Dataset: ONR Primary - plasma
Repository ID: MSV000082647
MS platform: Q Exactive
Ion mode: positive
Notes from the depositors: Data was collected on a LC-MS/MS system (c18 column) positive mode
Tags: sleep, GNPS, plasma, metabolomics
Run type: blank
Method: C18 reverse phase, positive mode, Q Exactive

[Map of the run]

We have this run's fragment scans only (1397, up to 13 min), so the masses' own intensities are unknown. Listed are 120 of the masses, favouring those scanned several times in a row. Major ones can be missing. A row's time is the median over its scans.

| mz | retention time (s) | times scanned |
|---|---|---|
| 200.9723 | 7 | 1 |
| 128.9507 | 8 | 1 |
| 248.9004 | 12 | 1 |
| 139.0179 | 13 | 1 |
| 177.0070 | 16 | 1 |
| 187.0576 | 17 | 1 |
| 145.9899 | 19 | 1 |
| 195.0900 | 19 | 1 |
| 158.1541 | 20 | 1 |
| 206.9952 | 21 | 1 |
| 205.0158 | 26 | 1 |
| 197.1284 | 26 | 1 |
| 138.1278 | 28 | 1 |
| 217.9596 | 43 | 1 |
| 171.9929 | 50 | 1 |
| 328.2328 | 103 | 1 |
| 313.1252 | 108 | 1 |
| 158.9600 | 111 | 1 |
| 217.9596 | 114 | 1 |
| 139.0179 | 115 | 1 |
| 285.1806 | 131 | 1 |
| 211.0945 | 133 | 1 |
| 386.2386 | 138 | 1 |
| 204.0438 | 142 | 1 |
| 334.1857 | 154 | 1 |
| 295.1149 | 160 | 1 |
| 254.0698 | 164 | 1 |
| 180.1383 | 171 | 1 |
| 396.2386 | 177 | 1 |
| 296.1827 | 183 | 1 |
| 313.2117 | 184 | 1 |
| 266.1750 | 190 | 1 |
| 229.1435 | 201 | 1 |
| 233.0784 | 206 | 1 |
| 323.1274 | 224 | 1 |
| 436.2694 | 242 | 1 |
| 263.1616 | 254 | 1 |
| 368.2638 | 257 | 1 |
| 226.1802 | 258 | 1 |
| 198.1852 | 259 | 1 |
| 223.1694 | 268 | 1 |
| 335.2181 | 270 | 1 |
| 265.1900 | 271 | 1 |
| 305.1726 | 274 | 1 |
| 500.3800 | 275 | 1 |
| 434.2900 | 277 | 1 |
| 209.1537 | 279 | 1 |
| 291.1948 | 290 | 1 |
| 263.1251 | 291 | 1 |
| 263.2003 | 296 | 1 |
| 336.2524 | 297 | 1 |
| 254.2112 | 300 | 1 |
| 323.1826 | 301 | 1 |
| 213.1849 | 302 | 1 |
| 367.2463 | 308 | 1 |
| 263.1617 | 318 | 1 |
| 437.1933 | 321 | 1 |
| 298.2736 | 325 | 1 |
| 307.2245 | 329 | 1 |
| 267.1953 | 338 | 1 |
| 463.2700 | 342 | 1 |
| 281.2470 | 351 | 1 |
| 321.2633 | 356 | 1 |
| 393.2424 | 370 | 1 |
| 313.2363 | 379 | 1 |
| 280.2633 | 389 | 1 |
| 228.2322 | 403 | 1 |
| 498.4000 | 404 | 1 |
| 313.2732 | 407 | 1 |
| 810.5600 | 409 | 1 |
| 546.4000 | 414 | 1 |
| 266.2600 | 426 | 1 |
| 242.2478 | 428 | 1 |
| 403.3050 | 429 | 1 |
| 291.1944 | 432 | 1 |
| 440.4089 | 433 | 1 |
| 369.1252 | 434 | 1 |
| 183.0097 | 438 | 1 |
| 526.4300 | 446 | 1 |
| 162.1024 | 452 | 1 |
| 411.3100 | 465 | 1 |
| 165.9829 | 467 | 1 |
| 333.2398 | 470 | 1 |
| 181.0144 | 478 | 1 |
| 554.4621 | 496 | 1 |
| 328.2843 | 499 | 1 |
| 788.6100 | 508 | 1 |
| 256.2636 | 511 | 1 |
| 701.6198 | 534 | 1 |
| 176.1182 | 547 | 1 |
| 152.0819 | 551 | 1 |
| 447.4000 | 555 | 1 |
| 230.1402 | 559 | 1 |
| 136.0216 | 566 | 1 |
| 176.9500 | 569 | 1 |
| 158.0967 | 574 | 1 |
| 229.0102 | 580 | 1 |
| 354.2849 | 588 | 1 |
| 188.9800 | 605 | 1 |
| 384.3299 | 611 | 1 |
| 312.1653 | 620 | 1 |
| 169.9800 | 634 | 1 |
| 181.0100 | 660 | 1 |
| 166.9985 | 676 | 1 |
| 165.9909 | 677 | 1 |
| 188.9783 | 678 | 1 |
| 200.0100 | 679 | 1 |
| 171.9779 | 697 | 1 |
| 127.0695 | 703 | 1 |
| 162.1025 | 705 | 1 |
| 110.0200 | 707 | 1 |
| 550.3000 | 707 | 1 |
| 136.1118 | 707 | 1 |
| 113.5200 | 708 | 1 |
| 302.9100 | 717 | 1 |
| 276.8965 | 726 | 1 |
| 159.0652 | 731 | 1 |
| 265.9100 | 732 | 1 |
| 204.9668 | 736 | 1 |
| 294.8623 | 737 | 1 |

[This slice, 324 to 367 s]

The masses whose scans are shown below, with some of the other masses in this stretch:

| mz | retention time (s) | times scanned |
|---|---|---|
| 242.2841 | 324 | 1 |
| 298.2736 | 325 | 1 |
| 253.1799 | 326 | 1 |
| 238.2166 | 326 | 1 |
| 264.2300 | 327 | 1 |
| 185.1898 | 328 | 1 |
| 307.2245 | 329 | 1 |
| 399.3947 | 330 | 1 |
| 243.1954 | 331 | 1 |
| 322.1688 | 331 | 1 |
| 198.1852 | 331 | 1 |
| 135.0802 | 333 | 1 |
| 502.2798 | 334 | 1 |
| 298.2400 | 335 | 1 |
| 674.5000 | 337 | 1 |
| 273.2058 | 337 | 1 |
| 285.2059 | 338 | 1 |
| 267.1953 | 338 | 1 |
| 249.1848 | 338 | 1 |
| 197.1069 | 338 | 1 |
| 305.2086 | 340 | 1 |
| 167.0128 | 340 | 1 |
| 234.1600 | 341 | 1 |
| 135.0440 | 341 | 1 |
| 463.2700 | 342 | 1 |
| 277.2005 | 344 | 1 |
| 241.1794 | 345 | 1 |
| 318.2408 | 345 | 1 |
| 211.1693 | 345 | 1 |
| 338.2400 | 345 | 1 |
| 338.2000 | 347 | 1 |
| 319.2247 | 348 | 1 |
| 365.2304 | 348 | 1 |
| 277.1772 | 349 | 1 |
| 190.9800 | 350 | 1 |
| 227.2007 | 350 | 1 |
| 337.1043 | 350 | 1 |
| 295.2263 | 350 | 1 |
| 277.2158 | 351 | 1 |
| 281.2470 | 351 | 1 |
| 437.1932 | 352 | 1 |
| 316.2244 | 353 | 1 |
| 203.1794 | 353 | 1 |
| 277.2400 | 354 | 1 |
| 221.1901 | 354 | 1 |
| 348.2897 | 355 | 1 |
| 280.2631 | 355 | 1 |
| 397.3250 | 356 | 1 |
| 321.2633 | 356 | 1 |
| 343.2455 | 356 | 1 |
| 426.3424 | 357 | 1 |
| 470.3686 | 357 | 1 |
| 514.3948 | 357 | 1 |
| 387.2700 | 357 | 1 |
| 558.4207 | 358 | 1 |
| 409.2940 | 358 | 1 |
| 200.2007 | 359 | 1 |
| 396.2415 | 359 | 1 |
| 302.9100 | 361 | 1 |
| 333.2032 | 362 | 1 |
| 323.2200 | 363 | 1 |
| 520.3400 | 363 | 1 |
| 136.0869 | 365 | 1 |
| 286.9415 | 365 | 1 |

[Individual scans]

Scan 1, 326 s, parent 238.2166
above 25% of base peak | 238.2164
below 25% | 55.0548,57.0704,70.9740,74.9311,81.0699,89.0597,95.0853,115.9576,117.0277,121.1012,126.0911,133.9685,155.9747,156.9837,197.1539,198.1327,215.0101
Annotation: Low-mass fragments fit 121.1012 C9H13+, 95.0853 C7H11+, 81.0699 C6H9+, 57.0704 C4H9+, 55.0548 C4H7+.

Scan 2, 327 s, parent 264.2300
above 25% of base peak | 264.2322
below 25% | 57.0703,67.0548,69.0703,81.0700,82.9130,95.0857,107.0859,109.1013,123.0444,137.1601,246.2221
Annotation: Low-mass fragments fit 69.0703 C5H9+, 57.0703 C4H9+.

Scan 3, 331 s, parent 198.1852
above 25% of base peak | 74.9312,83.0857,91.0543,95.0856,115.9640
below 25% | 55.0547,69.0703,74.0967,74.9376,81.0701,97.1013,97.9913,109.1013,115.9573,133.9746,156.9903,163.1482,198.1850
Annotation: Ion formula probably C12H24NO+.
Annotated peaks: 55.0547 C4H7+ (loss of C8H17NO); 69.0703 C5H9+ (loss of C7H15NO); 74.0967 C4H12N+ (loss of C8H12O); 81.0701 C6H9+ (loss of C6H15NO); 83.0857 C6H11+ (loss of C6H13NO); 91.0543 C7H7+; 95.0856 C7H11+ (loss of C5H13NO); 97.1013 C7H13+ (loss of C5H11NO); 109.1013 C8H13+ (loss of C4H11NO); 163.1482 C12H19+ (loss of H2O + NH3); 198.1850 C12H24NO+ precursor

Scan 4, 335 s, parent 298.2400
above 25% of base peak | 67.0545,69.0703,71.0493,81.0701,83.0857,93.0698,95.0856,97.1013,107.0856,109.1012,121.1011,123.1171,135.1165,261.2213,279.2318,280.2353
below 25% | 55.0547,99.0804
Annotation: Low-mass fragments fit 97.1013 C7H13+, 95.0856 C7H11+, 93.0698 C7H9+, 83.0857 C6H11+, 81.0701 C6H9+, 71.0493 C4H7O+, 69.0703 C5H9+, 67.0545 C5H7+, 55.0547 C4H7+.

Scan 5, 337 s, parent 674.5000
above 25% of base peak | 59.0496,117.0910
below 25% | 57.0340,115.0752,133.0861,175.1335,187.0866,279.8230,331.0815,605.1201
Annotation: Formula candidates: C40H68NO7+, score 0.80. Top candidate: [M+H]+ of C40H67NO7. Assuming C40H68NO7+: assigned ions: 175.1335 C9H19O3+, 117.0910 C6H13O2+, 59.0496 C3H7O+, 57.0340 C3H5O+.

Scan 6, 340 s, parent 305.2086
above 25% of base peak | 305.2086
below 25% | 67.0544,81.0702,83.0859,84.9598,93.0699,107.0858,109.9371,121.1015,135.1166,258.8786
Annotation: Composition C17H30NaO3+; not identified further. Another ion of the same compound would help confirm this.
Annotated peaks: 67.0544 C5H7+; 81.0702 C6H9+; 83.0859 C6H11+; 93.0699 C7H9+; 107.0858 C8H11+ (loss of C9H19NaO3); 121.1015 C9H13+ (loss of C8H17NaO3); 135.1166 C10H15+ (loss of C7H15NaO3); 305.2086 C17H30NaO3+ precursor

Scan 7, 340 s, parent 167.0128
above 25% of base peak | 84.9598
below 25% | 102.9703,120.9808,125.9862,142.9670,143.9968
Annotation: Reads as inorganic or metal-containing ion.

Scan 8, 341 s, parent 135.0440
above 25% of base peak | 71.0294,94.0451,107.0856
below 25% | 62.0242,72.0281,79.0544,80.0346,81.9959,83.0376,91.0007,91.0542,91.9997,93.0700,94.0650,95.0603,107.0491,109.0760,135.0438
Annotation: Ion formula probably C8H7O2+. May be an in-source fragment. Much of the strong signal is not assigned to this ion.

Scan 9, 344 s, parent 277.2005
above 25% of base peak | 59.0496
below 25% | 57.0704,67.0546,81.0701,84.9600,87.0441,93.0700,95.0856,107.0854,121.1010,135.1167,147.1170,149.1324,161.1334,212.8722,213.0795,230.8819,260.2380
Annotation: Ion formula probably C14H29O5+.
Annotated peaks: 57.0704 C4H9+; 59.0496 C3H7O+; 67.0546 C5H7+; 81.0701 C6H9+; 87.0441 C4H7O2+ (loss of C10H22O3); 93.0700 C7H9+; 95.0856 C7H11+; 107.0854 C8H11+; 121.1010 C9H13+; 135.1167 C10H15+

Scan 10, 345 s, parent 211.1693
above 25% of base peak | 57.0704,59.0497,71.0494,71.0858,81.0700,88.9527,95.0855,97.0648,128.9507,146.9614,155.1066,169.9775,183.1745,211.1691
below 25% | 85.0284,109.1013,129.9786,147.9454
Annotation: Ion formula probably C13H23O2+.
Annotated peaks: 57.0704 C4H9+ (loss of C9H14O2); 59.0497 C3H7O+ (loss of C10H16O); 71.0494 C4H7O+ (loss of C9H16O); 71.0858 C5H11+ (loss of C8H12O2); 81.0700 C6H9+ (loss of C7H14O2); 85.0284 C4H5O2+ (loss of C9H18); 95.0855 C7H11+ (loss of C6H12O2); 97.0648 C6H9O+ (loss of C7H14O); 109.1013 C8H13+ (loss of C5H10O2); 155.1066 C9H15O2+ (loss of C4H8); 183.1745 C12H23O+ (loss of CO); 211.1691 C13H23O2+ precursor

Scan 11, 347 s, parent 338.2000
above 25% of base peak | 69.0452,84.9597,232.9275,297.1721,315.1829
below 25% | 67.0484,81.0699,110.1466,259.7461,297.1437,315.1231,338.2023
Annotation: Low-mass fragments fit 81.0699 C6H9+, 69.0452 C3H5N2+.

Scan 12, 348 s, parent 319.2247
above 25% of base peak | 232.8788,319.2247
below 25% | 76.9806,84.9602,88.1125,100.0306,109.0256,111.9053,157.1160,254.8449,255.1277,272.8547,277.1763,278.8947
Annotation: Composition C18H32NaO3+; not identified further. Another ion of the same compound would help confirm this.

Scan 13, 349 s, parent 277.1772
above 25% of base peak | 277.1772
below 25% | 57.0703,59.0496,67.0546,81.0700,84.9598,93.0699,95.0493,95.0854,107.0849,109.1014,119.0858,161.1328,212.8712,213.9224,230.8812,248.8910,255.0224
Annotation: Ion formula probably C15H26NaO3+. This scan alone may not settle the call.
Annotated peaks: 57.0703 C4H9+; 59.0496 C3H7O+; 67.0546 C5H7+; 81.0700 C6H9+ (loss of C9H17NaO3); 93.0699 C7H9+ (loss of C8H17NaO3); 95.0493 C6H7O+ (loss of C9H19NaO2); 95.0854 C7H11+ (loss of C8H15NaO3); 107.0849 C8H11+ (loss of C7H15NaO3); 109.1014 C8H13+ (loss of C7H13NaO3); 119.0858 C9H11+; 161.1328 C12H17+; 277.1772 C15H26NaO3+ precursor

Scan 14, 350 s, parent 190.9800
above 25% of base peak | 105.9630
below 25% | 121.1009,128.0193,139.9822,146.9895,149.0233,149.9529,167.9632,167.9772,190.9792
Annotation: Reads as inorganic or metal-containing ion.

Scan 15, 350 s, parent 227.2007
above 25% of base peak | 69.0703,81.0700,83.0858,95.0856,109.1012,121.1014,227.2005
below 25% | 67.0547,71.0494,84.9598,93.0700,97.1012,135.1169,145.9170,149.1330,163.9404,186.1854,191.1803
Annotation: Ion C14H27O2+, likely [M+H]+ of C14H26O2; structure open.
Chance of each structure for C14H26O2 [M+H]+: oxacyclopentadecan-8-one, O=C1CCCCCCCOCCCCCC1 (6%); 14-hydroxytetradec-9-en-2-one, CC(=O)CCCCCCC=CCCCCO (5%); tetradeca-5,9-diene-1,14-diol, OCCCCC=CCCC=CCCCCO (4%); something else (85%)
Annotated peaks: 67.0547 C5H7+ (loss of C9H20O2); 69.0703 C5H9+ (loss of C9H18O2); 71.0494 C4H7O+ (loss of C10H20O); 81.0700 C6H9+ (loss of C8H18O2); 83.0858 C6H11+ (loss of C8H16O2); 93.0700 C7H9+; 95.0856 C7H11+ (loss of C7H16O2); 97.1012 C7H13+ (loss of C7H14O2); 109.1012 C8H13+ (loss of C6H14O2); 121.1014 C9H13+; 149.1330 C11H17+; 191.1803 C14H23+ (loss of 2 H2O); 227.2005 C14H27O2+ precursor

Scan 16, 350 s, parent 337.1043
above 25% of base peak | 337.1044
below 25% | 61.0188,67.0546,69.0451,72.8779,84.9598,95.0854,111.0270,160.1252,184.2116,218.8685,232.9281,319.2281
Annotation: Ion formula probably C18H18NaO5+. This scan alone may not settle the call.

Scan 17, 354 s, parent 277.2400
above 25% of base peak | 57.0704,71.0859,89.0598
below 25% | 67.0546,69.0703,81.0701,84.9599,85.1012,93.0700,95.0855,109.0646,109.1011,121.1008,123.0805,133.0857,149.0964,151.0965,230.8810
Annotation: Low-mass fragments fit 85.1012 C6H13+, 71.0859 C5H11+, 69.0703 C5H9+, 67.0546 C5H7+, 57.0704 C4H9+.

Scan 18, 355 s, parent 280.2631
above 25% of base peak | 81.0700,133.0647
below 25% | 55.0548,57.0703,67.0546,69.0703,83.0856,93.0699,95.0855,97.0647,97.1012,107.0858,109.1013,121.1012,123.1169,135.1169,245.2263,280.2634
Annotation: Composition C18H34NO+; not identified further.
Annotated peaks: 55.0548 C4H7+; 57.0703 C4H9+; 67.0546 C5H7+; 69.0703 C5H9+; 81.0700 C6H9+ (loss of C12H25NO); 83.0856 C6H11+ (loss of C12H23NO); 93.0699 C7H9+ (loss of C11H25NO); 95.0855 C7H11+ (loss of C11H23NO); 97.0647 C6H9O+ (loss of C12H25N); 97.1012 C7H13+ (loss of C11H21NO); 107.0858 C8H11+ (loss of C10H23NO); 109.1013 C8H13+ (loss of C10H21NO); 121.1012 C9H13+ (loss of C9H21NO); 123.1169 C9H15+ (loss of C9H19NO); 135.1169 C10H15+ (loss of C8H19NO); 245.2263 C18H29+ (loss of H2O + NH3); 280.2634 C18H34NO+ precursor

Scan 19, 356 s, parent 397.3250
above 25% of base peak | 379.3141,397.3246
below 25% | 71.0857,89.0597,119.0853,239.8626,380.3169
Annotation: Mass differences fit H2O to 379.3141. Low-mass fragments fit 119.0853 C9H11+, 89.0597 C4H9O2+. Formula candidates: C23H45N2OS+, score 0.26.

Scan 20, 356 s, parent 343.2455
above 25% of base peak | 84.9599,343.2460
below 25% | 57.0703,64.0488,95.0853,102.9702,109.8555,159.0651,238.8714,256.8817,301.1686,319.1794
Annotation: Ion formula probably C17H36NaO5+. Another ion of the same compound would help confirm this.

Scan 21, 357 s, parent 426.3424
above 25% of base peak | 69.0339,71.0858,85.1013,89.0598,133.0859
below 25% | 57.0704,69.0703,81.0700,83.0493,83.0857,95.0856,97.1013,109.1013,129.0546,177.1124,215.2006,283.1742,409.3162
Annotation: Tentatively CCCCCCCCCOCCOCCOCCOCCOCCOCCO or a related isomer (C21H44O7, [M+NH4]+). Class: Organooxygen compounds.
Chance of each structure for C21H44O7 [M+NH4]+: CCCCCCCCCOCCOCCOCCOCCOCCOCCO (41%); CCC(C)CCCCCOCCOCCOCCOCCOCCOCCO (in silico) (3%); something else (56%)
Annotated peaks: 57.0704 C4H9+; 69.0339 C4H5O+; 69.0703 C5H9+; 71.0858 C5H11+; 81.0700 C6H9+; 83.0493 C5H7O+; 83.0857 C6H11+; 85.1013 C6H13+; 89.0598 C4H9O2+; 95.0856 C7H11+; 97.1013 C7H13+; 109.1013 C8H13+; 129.0546 C6H9O3+; 133.0859 C6H13O3+; 177.1124 C8H17O4+; 215.2006 C13H27O2+; 283.1742 C12H27O7+ (loss of C9H21N); 409.3162 C21H45O7+ (loss of NH3)

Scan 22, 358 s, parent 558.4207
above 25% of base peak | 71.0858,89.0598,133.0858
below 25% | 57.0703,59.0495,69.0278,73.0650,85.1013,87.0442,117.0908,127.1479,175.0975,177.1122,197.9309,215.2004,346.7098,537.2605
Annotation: Tentatively CCCCCCCCCOCCOCCOCCOCCOCCOCCOCCOCCOCCO (C27H56O10, [M+NH4]+). Class: Organooxygen compounds.
Chance of each structure for C27H56O10 [M+NH4]+: CCCCCCCCCOCCOCCOCCOCCOCCOCCOCCOCCOCCO (54%); something else (46%)
Annotated peaks: 57.0703 C4H9+; 71.0858 C5H11+; 73.0650 C4H9O+; 85.1013 C6H13+; 89.0598 C4H9O2+; 117.0908 C6H13O2+; 133.0858 C6H13O3+; 177.1122 C8H17O4+

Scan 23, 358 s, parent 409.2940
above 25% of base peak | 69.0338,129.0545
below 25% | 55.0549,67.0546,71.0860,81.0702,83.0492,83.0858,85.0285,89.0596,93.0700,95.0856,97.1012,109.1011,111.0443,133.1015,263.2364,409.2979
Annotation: Ion formula probably C24H41O5+. Another ion of the same compound would help confirm this.
Annotated peaks: 55.0549 C4H7+; 67.0546 C5H7+; 69.0338 C4H5O+; 81.0702 C6H9+; 83.0492 C5H7O+; 85.0285 C4H5O2+; 95.0856 C7H11+; 109.1011 C8H13+; 111.0443 C6H7O2+; 129.0545 C6H9O3+; 263.2364 C18H31O+ (loss of C6H10O4); 409.2979 C24H41O5+ precursor

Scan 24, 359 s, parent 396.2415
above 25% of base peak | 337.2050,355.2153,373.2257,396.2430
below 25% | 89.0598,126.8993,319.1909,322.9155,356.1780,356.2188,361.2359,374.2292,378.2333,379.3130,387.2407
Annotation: Ion formula probably C18H38NO6S+. Another ion of the same compound would help confirm this.
Annotated peaks: 337.2050 C16H33O5S+ (loss of C2H5NO); 355.2153 C16H35O6S+ (loss of C2H3N); 396.2430 C18H38NO6S+ precursor

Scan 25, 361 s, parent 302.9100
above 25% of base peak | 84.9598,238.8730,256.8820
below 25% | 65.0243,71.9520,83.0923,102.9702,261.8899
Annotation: Reads as inorganic or metal-containing ion.

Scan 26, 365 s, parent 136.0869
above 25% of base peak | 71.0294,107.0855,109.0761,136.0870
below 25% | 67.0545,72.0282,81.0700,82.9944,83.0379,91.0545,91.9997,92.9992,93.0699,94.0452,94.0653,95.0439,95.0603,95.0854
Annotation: Composition C7H10N3+; not identified further.

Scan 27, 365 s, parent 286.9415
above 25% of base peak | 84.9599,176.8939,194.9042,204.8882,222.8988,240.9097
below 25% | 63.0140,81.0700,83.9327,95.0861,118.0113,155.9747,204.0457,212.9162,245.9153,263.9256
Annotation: Reads as inorganic or metal-containing ion.

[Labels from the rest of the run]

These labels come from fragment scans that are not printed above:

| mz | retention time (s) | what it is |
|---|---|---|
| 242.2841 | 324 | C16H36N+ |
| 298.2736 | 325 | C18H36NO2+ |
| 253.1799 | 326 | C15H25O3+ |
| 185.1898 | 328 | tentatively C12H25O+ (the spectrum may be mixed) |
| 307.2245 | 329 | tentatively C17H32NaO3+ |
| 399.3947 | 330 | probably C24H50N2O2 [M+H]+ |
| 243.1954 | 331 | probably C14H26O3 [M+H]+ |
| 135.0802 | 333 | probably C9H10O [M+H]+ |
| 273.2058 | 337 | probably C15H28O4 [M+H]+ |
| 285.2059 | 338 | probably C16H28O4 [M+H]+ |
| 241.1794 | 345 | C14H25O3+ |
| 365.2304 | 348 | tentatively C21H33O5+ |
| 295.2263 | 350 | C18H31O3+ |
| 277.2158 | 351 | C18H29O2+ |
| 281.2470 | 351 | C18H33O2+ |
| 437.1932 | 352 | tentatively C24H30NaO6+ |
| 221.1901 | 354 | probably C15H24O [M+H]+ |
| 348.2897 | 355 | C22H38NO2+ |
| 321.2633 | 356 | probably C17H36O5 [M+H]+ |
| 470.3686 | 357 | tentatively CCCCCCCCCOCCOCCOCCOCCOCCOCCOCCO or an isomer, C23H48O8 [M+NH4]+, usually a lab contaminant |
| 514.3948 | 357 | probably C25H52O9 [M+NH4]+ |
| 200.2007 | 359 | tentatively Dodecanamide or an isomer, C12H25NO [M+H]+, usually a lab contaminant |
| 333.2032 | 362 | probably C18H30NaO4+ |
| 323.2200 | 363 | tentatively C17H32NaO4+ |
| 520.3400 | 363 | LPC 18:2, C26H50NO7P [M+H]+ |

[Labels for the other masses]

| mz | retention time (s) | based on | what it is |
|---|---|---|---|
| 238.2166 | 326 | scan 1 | unassigned |
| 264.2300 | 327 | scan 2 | unassigned |
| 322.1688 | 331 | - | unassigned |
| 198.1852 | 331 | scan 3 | tentatively C12H24NO+ |
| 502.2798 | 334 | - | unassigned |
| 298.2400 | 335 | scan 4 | unassigned |
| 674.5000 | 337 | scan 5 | unassigned |
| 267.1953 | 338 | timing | probably [M+H-H2O]+ of the molecule that gives 285.2059 (C16H28O4) |
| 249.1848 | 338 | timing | probably [M+H-2H2O]+ of the molecule that gives 285.2059 (C16H28O4) |
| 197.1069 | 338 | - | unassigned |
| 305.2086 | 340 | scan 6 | probably C17H30NaO3+ |
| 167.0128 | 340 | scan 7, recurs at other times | probably an inorganic or metal-containing ion (perhaps background, or a peak's tail) |
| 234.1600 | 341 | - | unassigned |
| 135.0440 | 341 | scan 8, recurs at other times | tentatively C8H7O2+ (the spectrum may be mixed) (perhaps background, or a peak's tail) |
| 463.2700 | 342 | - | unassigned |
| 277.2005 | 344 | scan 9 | tentatively C14H29O5+ |
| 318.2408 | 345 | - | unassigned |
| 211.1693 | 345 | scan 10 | tentatively C13H23O2+ |
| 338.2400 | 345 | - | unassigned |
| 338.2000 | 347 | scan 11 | unassigned |
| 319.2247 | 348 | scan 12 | probably C18H32NaO3+ |
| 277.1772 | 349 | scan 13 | tentatively C15H26NaO3+ |
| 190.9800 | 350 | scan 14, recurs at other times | probably an inorganic or metal-containing ion (perhaps background, or a peak's tail) |
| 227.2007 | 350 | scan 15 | probably C14H26O2 [M+H]+ |
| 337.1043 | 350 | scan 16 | tentatively C18H18NaO5+ |
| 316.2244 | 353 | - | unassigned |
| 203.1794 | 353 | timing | probably [M+H-H2O]+ of the molecule that gives 221.1901 (C15H24O) |
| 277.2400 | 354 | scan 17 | unassigned |
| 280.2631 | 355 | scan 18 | C18H34NO+ |
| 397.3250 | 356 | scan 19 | unassigned |
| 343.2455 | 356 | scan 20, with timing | probably [M+Na]+ of the molecule that gives 321.2633 (C17H36O5) |
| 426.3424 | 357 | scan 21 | tentatively CCCCCCCCCOCCOCCOCCOCCOCCOCCO or an isomer, C21H44O7 [M+NH4]+, usually a lab contaminant |
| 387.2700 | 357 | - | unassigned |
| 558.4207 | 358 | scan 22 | tentatively CCCCCCCCCOCCOCCOCCOCCOCCOCCOCCOCCOCCO, C27H56O10 [M+NH4]+, usually a lab contaminant |
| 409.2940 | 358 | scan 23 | tentatively C24H41O5+ |
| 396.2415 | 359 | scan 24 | tentatively C18H38NO6S+ |
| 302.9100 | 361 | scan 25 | probably an inorganic or metal-containing ion |
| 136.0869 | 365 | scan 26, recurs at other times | probably C7H10N3+ (perhaps background, or a peak's tail) |
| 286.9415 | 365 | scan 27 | probably an inorganic or metal-containing ion |

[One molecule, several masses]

- At 338 s, 3 masses probably come from one molecule, C16H28O4: 285.2059 [M+H]+, 267.1953 [M+H-H2O]+ and 249.1848 [M+H-2H2O]+.
- At 354 s, 2 masses probably come from one molecule, C15H24O: 221.1901 [M+H]+ and 203.1794 [M+H-H2O]+.
- At 356 s, 2 masses probably come from one molecule, C17H36O5: 321.2633 [M+H]+ and 343.2455 [M+Na]+.